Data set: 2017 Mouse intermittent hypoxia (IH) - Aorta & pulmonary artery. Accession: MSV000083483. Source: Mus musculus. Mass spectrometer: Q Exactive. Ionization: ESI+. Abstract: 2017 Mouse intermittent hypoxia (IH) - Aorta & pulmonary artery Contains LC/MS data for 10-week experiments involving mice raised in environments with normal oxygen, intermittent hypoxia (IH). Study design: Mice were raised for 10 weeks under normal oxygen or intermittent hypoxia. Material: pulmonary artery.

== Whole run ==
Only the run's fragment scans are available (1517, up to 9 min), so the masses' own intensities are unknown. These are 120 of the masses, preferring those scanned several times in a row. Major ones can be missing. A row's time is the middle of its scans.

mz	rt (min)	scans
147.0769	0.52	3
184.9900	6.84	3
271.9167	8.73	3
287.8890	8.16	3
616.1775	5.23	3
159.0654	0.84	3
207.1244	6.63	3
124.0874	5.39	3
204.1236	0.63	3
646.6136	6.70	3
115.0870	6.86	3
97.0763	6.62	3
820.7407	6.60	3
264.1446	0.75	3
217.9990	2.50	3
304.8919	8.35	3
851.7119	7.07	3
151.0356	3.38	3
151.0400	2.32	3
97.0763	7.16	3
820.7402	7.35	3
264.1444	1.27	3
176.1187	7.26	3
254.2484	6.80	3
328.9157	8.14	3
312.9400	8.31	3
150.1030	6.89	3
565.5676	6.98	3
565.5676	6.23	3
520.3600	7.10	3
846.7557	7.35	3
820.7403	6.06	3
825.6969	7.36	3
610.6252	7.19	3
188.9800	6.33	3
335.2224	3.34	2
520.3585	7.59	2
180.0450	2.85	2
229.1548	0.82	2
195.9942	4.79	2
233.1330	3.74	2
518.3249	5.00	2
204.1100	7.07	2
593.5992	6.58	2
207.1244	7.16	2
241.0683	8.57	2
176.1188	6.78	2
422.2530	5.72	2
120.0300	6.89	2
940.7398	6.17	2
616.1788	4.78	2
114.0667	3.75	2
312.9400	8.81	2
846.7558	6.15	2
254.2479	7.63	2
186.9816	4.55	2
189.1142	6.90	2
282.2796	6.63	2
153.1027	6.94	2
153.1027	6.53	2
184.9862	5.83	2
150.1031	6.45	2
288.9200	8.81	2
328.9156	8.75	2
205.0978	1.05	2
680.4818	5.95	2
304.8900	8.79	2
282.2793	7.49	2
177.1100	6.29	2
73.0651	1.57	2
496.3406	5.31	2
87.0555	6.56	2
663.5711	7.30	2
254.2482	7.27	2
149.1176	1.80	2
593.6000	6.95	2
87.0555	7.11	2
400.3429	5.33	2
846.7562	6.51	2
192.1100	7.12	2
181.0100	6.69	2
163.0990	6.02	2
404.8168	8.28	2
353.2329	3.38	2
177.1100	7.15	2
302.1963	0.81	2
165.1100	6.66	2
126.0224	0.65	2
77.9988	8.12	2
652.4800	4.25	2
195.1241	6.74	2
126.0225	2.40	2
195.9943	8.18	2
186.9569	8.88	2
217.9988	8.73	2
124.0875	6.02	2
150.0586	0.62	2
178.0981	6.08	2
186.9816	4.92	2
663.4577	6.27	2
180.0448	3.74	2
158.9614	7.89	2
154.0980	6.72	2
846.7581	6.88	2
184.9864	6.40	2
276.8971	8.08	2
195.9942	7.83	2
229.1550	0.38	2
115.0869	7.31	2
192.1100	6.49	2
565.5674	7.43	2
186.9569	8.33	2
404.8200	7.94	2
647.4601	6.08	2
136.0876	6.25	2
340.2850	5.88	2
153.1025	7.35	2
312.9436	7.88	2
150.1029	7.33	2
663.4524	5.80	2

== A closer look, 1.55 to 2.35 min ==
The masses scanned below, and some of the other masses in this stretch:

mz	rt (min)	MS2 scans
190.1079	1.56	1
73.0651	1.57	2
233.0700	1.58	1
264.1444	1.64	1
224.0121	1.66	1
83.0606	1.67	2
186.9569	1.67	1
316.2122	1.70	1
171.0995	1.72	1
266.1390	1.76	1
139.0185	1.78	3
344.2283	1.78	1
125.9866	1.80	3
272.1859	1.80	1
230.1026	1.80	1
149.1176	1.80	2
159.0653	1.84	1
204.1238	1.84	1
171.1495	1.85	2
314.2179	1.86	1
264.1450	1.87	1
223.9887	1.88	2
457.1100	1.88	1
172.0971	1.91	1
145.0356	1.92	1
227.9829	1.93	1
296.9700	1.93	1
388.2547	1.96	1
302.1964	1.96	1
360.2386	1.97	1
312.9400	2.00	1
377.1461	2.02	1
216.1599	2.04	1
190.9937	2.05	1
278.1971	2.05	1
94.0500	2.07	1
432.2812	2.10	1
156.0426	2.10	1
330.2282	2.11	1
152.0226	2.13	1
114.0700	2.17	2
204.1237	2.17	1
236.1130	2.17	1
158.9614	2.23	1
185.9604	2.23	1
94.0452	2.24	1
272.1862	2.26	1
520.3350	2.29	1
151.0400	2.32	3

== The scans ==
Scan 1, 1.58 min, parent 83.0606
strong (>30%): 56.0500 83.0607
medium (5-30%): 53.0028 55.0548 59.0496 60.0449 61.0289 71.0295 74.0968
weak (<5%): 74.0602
C4H7N2+; most likely C4H6N2 as [M+H]+. No structure assigned. Confidence 0.89.
Possible structures for C4H6N2 [M+H]+ (probability):
- 40% Fomepizole, Cc1cn[nH]c1
- 8% 4-methylimidazole, Cc1cnc[nH]1
- 52% other
Peak assignments:
- 56.0500 C3H6N+ (HCN lost)
- 83.0607 C4H7N2+ precursor

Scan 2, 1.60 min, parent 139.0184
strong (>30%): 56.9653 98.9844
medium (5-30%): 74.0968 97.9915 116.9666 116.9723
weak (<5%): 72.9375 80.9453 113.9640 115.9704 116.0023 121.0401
Likely inorganic or metal-containing ion. Confidence 0.80.

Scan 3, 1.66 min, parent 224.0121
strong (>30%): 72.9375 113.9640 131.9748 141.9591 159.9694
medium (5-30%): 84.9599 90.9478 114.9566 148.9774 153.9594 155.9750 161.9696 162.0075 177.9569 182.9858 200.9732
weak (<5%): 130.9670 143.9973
Likely inorganic or metal-containing ion. Confidence 0.80.

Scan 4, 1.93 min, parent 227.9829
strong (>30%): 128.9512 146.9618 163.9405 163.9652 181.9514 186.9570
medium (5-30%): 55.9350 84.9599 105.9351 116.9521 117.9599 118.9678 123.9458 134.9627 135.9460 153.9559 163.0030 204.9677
Likely inorganic or metal-containing ion. Confidence 0.80.

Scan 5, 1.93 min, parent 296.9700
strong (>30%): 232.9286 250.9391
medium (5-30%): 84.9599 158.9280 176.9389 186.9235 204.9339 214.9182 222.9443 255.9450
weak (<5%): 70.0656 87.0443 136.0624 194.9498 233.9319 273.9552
Likely inorganic or metal-containing ion. Confidence 0.80.

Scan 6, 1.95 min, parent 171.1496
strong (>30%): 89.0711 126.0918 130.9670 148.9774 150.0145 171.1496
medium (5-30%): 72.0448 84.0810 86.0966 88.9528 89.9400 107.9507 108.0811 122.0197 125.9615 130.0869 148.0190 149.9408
Ion formula C9H19N2O+; adduct and structure open. Much of the strong signal is not assigned to this ion.

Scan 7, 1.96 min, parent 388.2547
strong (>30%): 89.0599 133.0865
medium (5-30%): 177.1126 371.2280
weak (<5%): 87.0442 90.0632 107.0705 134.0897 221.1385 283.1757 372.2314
Likely Octaethylene glycol, OCCOCCOCCOCCOCCOCCOCCOCCO (C16H34O9, [M+NH4]+). Confidence 0.90. Likely class: Organooxygen compounds.
Possible structures for C16H34O9 [M+NH4]+ (probability):
- 90% Octaethylene glycol, OCCOCCOCCOCCOCCOCCOCCOCCO
- 10% other
Peak assignments:
- 87.0442 C4H7O2+
- 89.0599 C4H9O2+ from *CCOCCO
- 133.0865 C6H13O3+ from *CCOCCOCCO
- 177.1126 C8H17O4+ from *CCOCCOCCOCCO
- 371.2280 C16H35O9+ (NH3 lost)

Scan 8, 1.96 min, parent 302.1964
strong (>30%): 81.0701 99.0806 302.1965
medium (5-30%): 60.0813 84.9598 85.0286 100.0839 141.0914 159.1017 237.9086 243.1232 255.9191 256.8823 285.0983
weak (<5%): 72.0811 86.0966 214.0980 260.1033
C15H28NO5+; most likely C15H27NO5 as [M+H]+. No structure assigned. Confidence 0.90.
Possible structures for C15H27NO5 [M+H]+ (probability):
- 12% CC1CCCC(CC(=O)OC(CC(=O)[O-])C[N+](C)(C)C)O1 (in silico)
- 3% CCC1CCC(CC(=O)OC(CC(=O)[O-])C[N+](C)(C)C)O1 (in silico)
- 85% other
Peak assignments:
- 60.0813 C3H10N+
- 81.0701 C6H9+
- 85.0286 C4H5O2+
- 86.0966 C5H12N+
- 99.0806 C6H11O+
- 141.0914 C8H13O2+ (C7H15NO3 lost)
- 159.1017 C8H15O3+ (C7H13NO2 lost)
- 243.1232 C12H19O5+ (C3H9N lost)
- 302.1965 C15H28NO5+ precursor

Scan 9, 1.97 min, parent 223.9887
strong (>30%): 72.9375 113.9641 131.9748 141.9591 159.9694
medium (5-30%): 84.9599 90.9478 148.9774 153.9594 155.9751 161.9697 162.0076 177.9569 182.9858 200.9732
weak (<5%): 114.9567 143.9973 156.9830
Likely inorganic or metal-containing ion. Confidence 0.80.

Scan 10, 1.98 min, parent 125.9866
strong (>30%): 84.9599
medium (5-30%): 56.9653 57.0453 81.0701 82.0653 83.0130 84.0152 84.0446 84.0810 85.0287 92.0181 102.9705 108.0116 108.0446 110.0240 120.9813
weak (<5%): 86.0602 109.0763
Likely inorganic or metal-containing ion. A better scan would help confirm this. Confidence 0.78.

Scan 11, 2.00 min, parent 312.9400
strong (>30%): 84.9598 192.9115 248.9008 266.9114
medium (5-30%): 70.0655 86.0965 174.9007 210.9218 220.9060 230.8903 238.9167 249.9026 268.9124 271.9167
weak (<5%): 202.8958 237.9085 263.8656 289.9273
Likely inorganic or metal-containing ion. Confidence 0.80.

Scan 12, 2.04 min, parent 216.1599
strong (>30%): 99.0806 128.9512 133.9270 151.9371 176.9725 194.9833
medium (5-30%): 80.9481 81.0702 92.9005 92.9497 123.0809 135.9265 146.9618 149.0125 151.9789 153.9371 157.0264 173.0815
Ion formula probably C11H22NO3+. Much of the strong signal is not assigned to this ion.

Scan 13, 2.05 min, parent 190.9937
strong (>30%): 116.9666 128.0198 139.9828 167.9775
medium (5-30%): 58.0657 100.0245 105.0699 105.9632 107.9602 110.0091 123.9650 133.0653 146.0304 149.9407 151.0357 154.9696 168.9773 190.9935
Likely inorganic or metal-containing ion. Confidence 0.80.

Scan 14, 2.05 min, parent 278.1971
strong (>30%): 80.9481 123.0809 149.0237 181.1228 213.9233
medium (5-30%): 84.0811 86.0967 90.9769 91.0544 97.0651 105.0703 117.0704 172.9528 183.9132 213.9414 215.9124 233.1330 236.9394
Fragments with one fitting formula: 86.0967 C5H12N+, 84.0811 C5H10N+. Formula: undetermined. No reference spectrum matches.

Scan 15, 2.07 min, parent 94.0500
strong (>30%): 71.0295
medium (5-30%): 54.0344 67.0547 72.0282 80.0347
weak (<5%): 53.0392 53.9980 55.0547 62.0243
Ion formula probably C2H8NO3+. This ion alone may not settle the call. Much of the strong signal is not assigned to this ion.

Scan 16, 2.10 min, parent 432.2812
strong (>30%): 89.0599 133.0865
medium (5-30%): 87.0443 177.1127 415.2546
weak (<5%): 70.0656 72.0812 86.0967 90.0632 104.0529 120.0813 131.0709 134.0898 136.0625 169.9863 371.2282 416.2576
Likely Nonaethylene glycol, OCCOCCOCCOCCOCCOCCOCCOCCOCCO (C18H38O10, [M+NH4]+). Confidence 0.86. Likely class: Organooxygen compounds.
Possible structures for C18H38O10 [M+NH4]+ (probability):
- 86% Nonaethylene glycol, OCCOCCOCCOCCOCCOCCOCCOCCOCCO
- 14% other
Peak assignments:
- 87.0443 C4H7O2+
- 89.0599 C4H9O2+ from *CCOCCO
- 133.0865 C6H13O3+ from *CCOCCOCCO
- 177.1127 C8H17O4+ from *CCOCCOCCOCCO
- 415.2546 C18H39O10+ (NH3 lost)

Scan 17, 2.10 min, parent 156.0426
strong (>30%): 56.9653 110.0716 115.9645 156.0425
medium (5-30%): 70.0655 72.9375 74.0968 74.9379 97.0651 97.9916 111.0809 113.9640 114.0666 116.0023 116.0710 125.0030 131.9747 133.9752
Ion formula probably C3H11NO4P+. The call may need more than this one scan. Much of the strong signal is not assigned to this ion.

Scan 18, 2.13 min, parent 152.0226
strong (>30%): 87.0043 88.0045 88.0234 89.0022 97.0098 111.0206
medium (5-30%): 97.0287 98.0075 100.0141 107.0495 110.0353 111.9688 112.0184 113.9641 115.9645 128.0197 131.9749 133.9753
Formula: undetermined. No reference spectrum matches.

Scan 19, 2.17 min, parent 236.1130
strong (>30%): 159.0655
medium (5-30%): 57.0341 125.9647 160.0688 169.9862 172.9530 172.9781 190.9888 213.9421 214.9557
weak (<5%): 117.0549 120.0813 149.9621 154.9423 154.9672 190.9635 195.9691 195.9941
Likely triacetin, CC(=O)OCC(COC(C)=O)OC(C)=O (C9H14O6, [M+NH4]+). Confidence 0.80.
Possible structures for C9H14O6 [M+NH4]+ (probability):
- 80% triacetin, CC(=O)OCC(COC(C)=O)OC(C)=O
- 4% 1,1-diacetyloxypropan-2-yl acetate, CC(=O)OC(C)C(OC(C)=O)OC(C)=O
- 16% other
Peak assignments:
- 57.0341 C3H5O+ (C6H13NO5 lost)
- 159.0655 C7H11O4+ (C2H7NO2 lost)

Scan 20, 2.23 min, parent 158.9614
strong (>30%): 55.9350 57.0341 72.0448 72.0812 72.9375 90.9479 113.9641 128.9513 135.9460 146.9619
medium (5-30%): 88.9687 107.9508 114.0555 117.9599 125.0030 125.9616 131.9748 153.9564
Likely salt cluster ion. Confidence 0.80.

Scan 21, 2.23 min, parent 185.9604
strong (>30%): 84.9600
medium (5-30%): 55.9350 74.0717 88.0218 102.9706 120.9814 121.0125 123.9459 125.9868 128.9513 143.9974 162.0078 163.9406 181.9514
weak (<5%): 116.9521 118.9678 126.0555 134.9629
Likely calcium adduct ion: CaC6H3O3Na+. Confidence 0.53.

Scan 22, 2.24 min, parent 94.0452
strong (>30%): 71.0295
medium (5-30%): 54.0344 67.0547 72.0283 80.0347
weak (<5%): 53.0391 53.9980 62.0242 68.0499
Formula: undetermined. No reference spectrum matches.

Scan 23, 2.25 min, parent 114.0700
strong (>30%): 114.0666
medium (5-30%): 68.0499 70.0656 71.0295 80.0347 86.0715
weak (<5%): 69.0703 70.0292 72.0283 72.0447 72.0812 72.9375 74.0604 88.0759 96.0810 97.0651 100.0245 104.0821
Formula: undetermined. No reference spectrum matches.

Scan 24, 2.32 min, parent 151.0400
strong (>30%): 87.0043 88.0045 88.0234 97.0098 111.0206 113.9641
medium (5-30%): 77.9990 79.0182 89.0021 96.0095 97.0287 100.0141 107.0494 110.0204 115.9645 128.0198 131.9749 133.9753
Fragments with one fitting formula: 107.0494 C7H7O+, 97.0287 C5H5O2+, 79.0182 C5H3O+. Formula: undetermined. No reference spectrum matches.

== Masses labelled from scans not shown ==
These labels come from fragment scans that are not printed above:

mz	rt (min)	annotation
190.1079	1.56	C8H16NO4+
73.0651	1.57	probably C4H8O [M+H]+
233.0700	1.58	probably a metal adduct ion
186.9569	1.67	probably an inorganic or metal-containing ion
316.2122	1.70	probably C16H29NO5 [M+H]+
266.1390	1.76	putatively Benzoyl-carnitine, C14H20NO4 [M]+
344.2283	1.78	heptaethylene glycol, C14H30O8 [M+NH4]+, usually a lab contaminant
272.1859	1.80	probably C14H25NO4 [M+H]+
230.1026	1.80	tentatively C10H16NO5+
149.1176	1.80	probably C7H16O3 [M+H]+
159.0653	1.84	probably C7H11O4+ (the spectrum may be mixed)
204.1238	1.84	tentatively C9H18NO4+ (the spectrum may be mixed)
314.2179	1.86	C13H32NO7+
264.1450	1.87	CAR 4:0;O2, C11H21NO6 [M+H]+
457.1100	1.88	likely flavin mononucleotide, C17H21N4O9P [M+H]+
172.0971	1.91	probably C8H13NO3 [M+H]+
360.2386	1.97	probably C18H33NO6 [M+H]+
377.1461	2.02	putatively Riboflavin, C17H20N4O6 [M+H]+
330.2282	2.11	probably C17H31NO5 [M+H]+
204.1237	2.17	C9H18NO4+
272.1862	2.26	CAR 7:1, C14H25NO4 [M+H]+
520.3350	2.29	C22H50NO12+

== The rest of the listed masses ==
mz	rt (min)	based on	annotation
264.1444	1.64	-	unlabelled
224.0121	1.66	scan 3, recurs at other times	probably an inorganic or metal-containing ion (perhaps background, or a peak's tail)
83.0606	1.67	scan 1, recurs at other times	probably C4H6N2 [M+H]+ (perhaps background, or a peak's tail)
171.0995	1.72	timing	probably [M+Na]+ of the molecule that gives 149.1176 (C7H16O3)
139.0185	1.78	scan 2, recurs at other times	probably an inorganic or metal-containing ion (perhaps background, or a peak's tail)
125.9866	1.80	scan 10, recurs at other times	probably an inorganic or metal-containing ion (perhaps background, or a peak's tail)
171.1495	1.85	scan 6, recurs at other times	probably C9H19N2O+ (the spectrum may be mixed) (perhaps background, or a peak's tail)
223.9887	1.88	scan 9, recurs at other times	probably an inorganic or metal-containing ion (perhaps background, or a peak's tail)
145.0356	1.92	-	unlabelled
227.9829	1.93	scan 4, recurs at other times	probably an inorganic or metal-containing ion (perhaps background, or a peak's tail)
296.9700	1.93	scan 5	probably an inorganic or metal-containing ion
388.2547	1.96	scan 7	likely Octaethylene glycol, C16H34O9 [M+NH4]+, usually a lab contaminant
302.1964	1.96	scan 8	probably C15H27NO5 [M+H]+
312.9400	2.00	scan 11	probably an inorganic or metal-containing ion
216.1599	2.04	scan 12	tentatively C11H22NO3+ (the spectrum may be mixed)
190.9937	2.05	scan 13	probably an inorganic or metal-containing ion
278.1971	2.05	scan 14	unlabelled
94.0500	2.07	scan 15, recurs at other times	tentatively C2H8NO3+ (the spectrum may be mixed) (perhaps background, or a peak's tail)
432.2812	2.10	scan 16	likely Nonaethylene glycol, C18H38O10 [M+NH4]+, usually a lab contaminant
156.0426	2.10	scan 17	tentatively C3H11NO4P+ (the spectrum may be mixed)
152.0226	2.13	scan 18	unlabelled
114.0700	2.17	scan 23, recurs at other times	unlabelled (perhaps background, or a peak's tail)
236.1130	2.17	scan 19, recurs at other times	likely triacetin, C9H14O6 [M+NH4]+ (perhaps background, or a peak's tail)
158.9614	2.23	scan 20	probably a salt cluster ion
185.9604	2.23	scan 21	probably a calcium adduct ion
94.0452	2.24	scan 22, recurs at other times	unlabelled (perhaps background, or a peak's tail)
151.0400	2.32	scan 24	unlabelled

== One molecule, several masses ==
- At 1.80 min, 2 masses probably come from one molecule, C7H16O3: 149.1176 [M+H]+ and 171.0995 [M+Na]+.